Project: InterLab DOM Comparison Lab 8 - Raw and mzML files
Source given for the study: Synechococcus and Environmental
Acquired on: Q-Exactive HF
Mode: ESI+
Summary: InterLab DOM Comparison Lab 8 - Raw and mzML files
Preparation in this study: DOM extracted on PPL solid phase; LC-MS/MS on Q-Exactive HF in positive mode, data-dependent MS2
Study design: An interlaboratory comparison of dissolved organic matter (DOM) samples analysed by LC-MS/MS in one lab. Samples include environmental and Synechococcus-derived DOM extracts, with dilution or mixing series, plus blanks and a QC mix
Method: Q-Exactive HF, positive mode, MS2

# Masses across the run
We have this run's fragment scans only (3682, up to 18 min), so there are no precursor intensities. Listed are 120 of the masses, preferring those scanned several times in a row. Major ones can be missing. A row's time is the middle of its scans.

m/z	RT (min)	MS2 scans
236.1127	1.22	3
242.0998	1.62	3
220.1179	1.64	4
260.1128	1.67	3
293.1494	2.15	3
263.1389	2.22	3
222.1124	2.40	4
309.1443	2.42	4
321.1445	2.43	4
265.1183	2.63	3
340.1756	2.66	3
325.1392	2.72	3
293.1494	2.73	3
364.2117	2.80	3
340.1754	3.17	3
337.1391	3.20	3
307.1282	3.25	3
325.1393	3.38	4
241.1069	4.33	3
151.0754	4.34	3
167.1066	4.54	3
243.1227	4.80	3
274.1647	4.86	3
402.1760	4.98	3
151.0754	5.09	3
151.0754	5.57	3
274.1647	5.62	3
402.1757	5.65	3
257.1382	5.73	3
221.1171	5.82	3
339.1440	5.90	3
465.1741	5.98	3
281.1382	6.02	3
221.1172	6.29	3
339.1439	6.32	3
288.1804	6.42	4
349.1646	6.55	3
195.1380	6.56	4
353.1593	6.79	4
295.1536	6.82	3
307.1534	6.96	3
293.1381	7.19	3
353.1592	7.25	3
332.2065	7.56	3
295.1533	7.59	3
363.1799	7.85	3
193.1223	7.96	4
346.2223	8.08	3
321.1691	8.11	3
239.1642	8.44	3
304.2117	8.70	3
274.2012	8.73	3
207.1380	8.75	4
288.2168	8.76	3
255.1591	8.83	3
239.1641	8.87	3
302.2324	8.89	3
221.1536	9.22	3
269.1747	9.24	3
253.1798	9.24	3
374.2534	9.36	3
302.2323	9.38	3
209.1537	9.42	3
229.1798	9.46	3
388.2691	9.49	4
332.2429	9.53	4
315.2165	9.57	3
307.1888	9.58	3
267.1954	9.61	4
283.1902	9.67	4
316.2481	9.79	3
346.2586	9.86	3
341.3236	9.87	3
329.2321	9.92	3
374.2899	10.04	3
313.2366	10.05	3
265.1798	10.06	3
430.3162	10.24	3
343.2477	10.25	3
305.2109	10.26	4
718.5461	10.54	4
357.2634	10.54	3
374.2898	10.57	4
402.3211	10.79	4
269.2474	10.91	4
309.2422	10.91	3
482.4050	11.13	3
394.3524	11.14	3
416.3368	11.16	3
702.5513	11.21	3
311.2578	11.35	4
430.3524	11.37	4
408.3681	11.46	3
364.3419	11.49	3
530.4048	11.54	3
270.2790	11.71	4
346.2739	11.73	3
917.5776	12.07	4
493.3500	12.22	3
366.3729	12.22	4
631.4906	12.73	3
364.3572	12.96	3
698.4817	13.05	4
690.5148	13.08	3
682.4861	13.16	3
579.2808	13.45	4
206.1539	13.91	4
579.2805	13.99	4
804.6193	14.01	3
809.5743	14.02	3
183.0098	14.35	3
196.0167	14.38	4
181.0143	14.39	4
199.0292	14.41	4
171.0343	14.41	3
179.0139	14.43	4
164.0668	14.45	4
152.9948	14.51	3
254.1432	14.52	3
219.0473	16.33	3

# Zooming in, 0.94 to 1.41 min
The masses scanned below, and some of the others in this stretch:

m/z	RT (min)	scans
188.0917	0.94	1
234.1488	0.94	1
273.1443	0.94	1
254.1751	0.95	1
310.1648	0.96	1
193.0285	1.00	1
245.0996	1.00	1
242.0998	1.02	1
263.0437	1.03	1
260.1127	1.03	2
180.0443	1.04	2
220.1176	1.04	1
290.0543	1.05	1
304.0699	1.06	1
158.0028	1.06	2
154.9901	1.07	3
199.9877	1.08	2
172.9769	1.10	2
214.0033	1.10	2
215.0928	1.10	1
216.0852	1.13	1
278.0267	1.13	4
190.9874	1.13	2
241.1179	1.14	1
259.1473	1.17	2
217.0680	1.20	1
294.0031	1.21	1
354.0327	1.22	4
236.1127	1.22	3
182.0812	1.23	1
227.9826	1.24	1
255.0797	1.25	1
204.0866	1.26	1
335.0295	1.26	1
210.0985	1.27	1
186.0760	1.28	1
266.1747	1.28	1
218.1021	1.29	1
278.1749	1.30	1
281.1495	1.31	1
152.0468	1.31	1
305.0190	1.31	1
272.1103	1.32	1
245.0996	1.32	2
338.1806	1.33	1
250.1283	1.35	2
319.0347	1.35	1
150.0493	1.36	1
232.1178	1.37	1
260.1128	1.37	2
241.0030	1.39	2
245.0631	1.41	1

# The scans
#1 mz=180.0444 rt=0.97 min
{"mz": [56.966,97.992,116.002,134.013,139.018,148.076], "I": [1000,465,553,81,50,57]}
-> Probably not a sample metabolite as such: calcium adduct ion, CaC6H10N3O+. (p = 0.77)

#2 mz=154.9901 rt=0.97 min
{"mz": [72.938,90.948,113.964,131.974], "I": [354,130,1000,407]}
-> Likely inorganic or metal-containing ion. (p = 0.80)

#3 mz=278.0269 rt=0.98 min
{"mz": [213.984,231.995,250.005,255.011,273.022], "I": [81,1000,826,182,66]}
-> Likely metal adduct ion. (p = 0.59)

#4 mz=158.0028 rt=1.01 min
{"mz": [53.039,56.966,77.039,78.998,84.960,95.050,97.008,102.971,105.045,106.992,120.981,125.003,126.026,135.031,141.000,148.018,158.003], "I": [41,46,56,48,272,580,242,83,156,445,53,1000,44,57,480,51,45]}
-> By mass alone: 77.039 C6H5+.

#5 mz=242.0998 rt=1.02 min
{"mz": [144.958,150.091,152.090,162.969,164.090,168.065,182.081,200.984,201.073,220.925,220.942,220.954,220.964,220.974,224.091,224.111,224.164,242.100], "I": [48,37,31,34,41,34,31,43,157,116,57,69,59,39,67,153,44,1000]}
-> The ion is C9H17NNaO5+. This ion alone may not settle the call.

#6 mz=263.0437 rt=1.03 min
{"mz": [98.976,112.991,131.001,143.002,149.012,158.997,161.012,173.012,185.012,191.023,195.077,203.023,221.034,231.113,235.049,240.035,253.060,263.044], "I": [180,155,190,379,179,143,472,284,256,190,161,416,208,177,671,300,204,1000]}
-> Likely metal adduct ion. (p = 0.86)

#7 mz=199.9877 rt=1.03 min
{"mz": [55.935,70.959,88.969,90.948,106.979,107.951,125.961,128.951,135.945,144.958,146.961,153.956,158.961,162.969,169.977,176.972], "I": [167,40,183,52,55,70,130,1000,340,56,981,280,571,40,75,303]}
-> Likely inorganic or metal-containing ion. (p = 0.80)

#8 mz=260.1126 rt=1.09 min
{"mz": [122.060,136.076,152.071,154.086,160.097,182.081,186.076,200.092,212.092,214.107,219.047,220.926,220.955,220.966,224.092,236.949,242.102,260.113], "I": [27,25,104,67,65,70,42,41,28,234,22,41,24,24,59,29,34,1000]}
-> Likely formula C11H17NO6 ([M+H]+, ion C11H18NO6+). (p = 0.94).
Peak formulas, by exact mass:
- 122.060 C7H8NO+
- 136.076 C8H10NO+
- 152.071 C8H10NO2+
- 154.086 C8H12NO2+
- 160.097 C7H14NO3+
- 182.081 C9H12NO3+
- 186.076 C8H12NO4+
- 200.092 C9H14NO4+
- 212.092 C10H14NO4+
- 214.107 C10H16NO4+
- 224.092 C11H14NO4+
- 242.102 C11H16NO5+
- 260.113 precursor

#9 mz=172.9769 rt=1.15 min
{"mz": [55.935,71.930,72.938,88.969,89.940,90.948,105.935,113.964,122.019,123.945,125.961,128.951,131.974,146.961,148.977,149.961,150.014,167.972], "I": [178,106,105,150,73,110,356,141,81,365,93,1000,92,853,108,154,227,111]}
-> Likely inorganic or metal-containing ion. (p = 0.80)

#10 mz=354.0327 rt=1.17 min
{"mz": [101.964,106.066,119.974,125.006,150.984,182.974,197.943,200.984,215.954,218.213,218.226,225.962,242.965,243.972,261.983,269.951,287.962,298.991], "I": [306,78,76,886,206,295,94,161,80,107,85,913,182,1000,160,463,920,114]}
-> Likely inorganic or metal-containing ion. (p = 0.80)

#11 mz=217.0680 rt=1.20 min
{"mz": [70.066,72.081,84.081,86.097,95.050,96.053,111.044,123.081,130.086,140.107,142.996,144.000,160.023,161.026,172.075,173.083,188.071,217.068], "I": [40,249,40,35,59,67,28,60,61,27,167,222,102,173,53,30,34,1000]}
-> Not annotated.

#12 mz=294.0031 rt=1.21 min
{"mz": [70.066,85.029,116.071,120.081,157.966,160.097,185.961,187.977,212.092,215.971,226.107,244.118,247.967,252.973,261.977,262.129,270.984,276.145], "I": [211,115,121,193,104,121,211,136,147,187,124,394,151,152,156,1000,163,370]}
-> Likely inorganic or metal-containing ion. This scan alone may not settle the call. (p = 0.78)

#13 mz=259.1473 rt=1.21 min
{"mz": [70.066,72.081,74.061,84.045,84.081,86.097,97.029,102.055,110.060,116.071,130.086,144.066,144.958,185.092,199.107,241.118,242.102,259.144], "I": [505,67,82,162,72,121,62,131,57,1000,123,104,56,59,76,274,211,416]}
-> Candidate ion formulas, none certain: C12H23N2O2S+ 0.51. Under C12H23N2O2S+: fragment formulas: 130.086 C6H12NO2+, 116.071 C5H10NO2+, 110.060 C6H8NO+, 102.055 C4H8NO2+, 97.029 C5H5O2+, 86.097 C5H12N+, 84.081 C5H10N+, 84.045 C4H6NO+, 74.061 C3H8NO+, 72.081 C4H10N+, 70.066 C4H8N+.

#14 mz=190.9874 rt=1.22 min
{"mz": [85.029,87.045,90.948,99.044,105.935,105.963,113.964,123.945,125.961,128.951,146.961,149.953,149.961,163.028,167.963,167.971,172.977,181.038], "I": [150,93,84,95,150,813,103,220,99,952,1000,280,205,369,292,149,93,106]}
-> Likely inorganic or metal-containing ion. (p = 0.80)

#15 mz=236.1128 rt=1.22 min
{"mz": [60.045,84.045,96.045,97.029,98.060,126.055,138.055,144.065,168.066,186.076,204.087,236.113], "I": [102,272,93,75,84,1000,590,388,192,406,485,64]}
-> [M+H]+ of C9H17NO6; probably Methyl 2-acetamido-2-deoxy-glucopyranoside, COC1OC(CO)C(O)C(O)C1NC(C)=O or a near isomer. (p = 0.77).
Peak formulas, by exact mass:
- 60.045 C2H6NO+
- 84.045 C4H6NO+
- 96.045 C5H6NO+
- 97.029 C5H5O2+
- 98.060 C5H8NO+
- 126.055 C6H8NO2+
- 138.055 C7H8NO2+
- 144.065 C6H10NO3+
- 168.066 C8H10NO3+
- 186.076 C8H12NO4+
- 204.087 C8H14NO5+
- 236.113 precursor

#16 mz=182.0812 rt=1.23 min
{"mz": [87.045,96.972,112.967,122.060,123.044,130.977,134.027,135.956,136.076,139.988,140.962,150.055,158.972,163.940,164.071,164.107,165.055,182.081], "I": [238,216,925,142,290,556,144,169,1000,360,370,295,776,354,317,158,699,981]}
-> Likely formula C9H11NO3 ([M+H]+, ion C9H12NO3+).

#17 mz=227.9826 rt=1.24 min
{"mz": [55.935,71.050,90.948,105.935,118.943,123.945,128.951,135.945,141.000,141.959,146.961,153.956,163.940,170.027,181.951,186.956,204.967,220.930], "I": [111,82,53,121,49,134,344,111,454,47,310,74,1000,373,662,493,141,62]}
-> Likely inorganic or metal-containing ion. (p = 0.80)

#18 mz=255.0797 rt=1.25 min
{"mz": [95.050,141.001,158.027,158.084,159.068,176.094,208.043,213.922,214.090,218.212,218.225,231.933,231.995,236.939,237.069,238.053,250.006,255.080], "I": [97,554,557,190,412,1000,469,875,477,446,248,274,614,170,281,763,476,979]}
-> Best ion formula, uncertain: C11H15N2O3S+. (p = 0.79).
Peak formulas, by exact mass:
- 95.050 C6H7O+
- 141.001 C6H5O2S+
- 158.027 C6H8NO2S+
- 158.084 C10H10N2+•
- 159.068 C10H9NO+•
- 176.094 C10H12N2O+•
- 208.043 C10H10NO2S+
- 237.069 C11H13N2O2S+
- 238.053 C11H12NO3S+
- 255.080 precursor

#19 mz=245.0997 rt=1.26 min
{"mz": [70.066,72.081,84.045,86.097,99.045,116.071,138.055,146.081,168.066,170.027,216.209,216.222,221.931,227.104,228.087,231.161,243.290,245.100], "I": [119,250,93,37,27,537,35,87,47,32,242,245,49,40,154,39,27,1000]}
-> By mass alone: 168.066 C8H10NO3+, 138.055 C7H8NO2+, 116.071 C5H10NO2+, 86.097 C5H12N+, 84.045 C4H6NO+, 72.081 C4H10N+.

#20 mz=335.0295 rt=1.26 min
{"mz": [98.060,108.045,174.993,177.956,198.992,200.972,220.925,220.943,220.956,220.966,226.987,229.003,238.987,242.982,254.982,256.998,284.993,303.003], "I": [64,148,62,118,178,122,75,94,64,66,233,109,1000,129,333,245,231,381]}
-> Probably not a sample metabolite as such: iron adduct ion, FeC10H17NO8+. (p = 0.84)

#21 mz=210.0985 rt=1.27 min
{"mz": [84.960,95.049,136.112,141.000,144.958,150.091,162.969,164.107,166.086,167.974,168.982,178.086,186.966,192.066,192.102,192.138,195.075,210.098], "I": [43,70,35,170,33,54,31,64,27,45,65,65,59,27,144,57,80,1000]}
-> Best ion formula, uncertain: C8H12N5O2+. The call may need more than this one scan.

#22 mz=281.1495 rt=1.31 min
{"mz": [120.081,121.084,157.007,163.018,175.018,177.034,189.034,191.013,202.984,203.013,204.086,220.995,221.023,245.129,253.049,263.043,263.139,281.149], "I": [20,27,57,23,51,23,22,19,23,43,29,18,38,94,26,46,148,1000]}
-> Best ion formula, uncertain: C14H21N2O4+. The call may need more than this one scan.

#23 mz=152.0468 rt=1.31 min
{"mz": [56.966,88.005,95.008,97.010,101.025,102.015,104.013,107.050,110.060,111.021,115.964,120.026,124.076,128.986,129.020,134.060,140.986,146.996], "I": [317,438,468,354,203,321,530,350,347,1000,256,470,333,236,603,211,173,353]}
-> By mass alone: 107.050 C7H7O+.

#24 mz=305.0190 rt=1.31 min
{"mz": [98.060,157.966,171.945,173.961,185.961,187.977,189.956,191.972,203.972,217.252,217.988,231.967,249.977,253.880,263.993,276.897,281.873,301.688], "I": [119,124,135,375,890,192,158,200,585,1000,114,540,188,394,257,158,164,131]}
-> Likely inorganic or metal-containing ion. (p = 0.80)

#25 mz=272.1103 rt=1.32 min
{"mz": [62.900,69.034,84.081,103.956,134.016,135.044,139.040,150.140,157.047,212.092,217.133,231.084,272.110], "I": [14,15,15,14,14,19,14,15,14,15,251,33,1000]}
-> The ion is C10H19NNaO6+. This ion alone may not settle the call.

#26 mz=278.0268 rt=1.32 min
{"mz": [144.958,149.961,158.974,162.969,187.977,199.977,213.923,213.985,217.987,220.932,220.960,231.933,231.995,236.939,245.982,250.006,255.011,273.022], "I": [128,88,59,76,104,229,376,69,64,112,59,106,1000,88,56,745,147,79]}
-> Likely inorganic or metal-containing ion. (p = 0.80)

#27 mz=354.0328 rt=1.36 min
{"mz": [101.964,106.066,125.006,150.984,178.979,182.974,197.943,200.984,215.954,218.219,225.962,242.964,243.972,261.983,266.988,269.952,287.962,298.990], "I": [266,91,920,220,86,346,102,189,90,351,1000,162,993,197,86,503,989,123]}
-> Likely inorganic or metal-containing ion. (p = 0.80)

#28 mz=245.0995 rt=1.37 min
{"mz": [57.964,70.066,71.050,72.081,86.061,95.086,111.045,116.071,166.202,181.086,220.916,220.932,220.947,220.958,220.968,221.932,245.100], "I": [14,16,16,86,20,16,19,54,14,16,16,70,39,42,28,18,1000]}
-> By mass alone: 116.071 C5H10NO2+, 95.086 C7H11+, 86.061 C4H8NO+, 71.050 C4H7O+.

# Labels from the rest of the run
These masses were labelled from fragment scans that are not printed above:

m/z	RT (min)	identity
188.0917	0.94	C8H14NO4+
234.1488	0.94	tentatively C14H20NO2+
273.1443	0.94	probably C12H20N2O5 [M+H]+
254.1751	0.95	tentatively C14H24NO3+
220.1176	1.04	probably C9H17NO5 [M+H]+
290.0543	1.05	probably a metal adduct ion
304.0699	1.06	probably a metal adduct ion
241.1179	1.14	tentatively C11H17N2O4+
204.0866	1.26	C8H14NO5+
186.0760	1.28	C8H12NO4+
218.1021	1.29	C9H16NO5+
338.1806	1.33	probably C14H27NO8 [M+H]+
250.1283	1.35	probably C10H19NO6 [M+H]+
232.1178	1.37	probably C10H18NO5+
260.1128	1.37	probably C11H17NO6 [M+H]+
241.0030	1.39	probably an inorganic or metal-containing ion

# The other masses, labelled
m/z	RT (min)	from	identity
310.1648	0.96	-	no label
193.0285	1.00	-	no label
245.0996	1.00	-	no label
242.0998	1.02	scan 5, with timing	probably [M+Na]+ of the molecule that gives 220.1176 (C9H17NO5)
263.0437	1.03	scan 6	probably a metal adduct ion
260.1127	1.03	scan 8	probably C11H17NO6 [M+H]+
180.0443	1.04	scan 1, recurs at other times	probably a calcium adduct ion (perhaps background, or a peak's tail)
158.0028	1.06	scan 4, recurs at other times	no label (perhaps background, or a peak's tail)
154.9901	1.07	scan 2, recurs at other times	probably an inorganic or metal-containing ion (perhaps background, or a peak's tail)
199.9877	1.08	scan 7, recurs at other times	probably an inorganic or metal-containing ion (perhaps background, or a peak's tail)
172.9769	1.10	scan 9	probably an inorganic or metal-containing ion
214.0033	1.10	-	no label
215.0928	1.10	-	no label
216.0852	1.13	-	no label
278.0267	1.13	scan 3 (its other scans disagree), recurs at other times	probably a metal adduct ion (perhaps background, or a peak's tail)
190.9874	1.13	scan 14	probably an inorganic or metal-containing ion
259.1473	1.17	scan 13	no label
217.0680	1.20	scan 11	no label
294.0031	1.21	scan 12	probably an inorganic or metal-containing ion
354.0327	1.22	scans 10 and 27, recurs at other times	probably an inorganic or metal-containing ion (perhaps background, or a peak's tail)
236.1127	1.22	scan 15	likely Methyl 2-acetamido-2-deoxy-glucopyranoside or an isomer, C9H17NO6 [M+H]+
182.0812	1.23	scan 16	probably C9H11NO3 [M+H]+
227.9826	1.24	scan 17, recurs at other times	probably an inorganic or metal-containing ion (perhaps background, or a peak's tail)
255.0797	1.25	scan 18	tentatively C11H15N2O3S+
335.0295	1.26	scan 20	probably an iron adduct ion
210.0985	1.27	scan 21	tentatively C8H12N5O2+
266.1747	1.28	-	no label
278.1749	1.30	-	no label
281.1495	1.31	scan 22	tentatively C14H21N2O4+
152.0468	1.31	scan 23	no label
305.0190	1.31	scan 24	probably an inorganic or metal-containing ion
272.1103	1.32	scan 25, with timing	probably [M+Na]+ of the molecule that gives 250.1283 (C10H19NO6)
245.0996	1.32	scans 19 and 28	no label
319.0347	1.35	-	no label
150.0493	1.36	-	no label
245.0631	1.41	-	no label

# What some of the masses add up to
- At 1.04 min, 2 masses probably come from one molecule, C9H17NO5: 220.1176 [M+H]+ and 242.0998 [M+Na]+.
- At 1.35 min, 2 masses probably come from one molecule, C10H19NO6: 250.1283 [M+H]+ and 272.1103 [M+Na]+.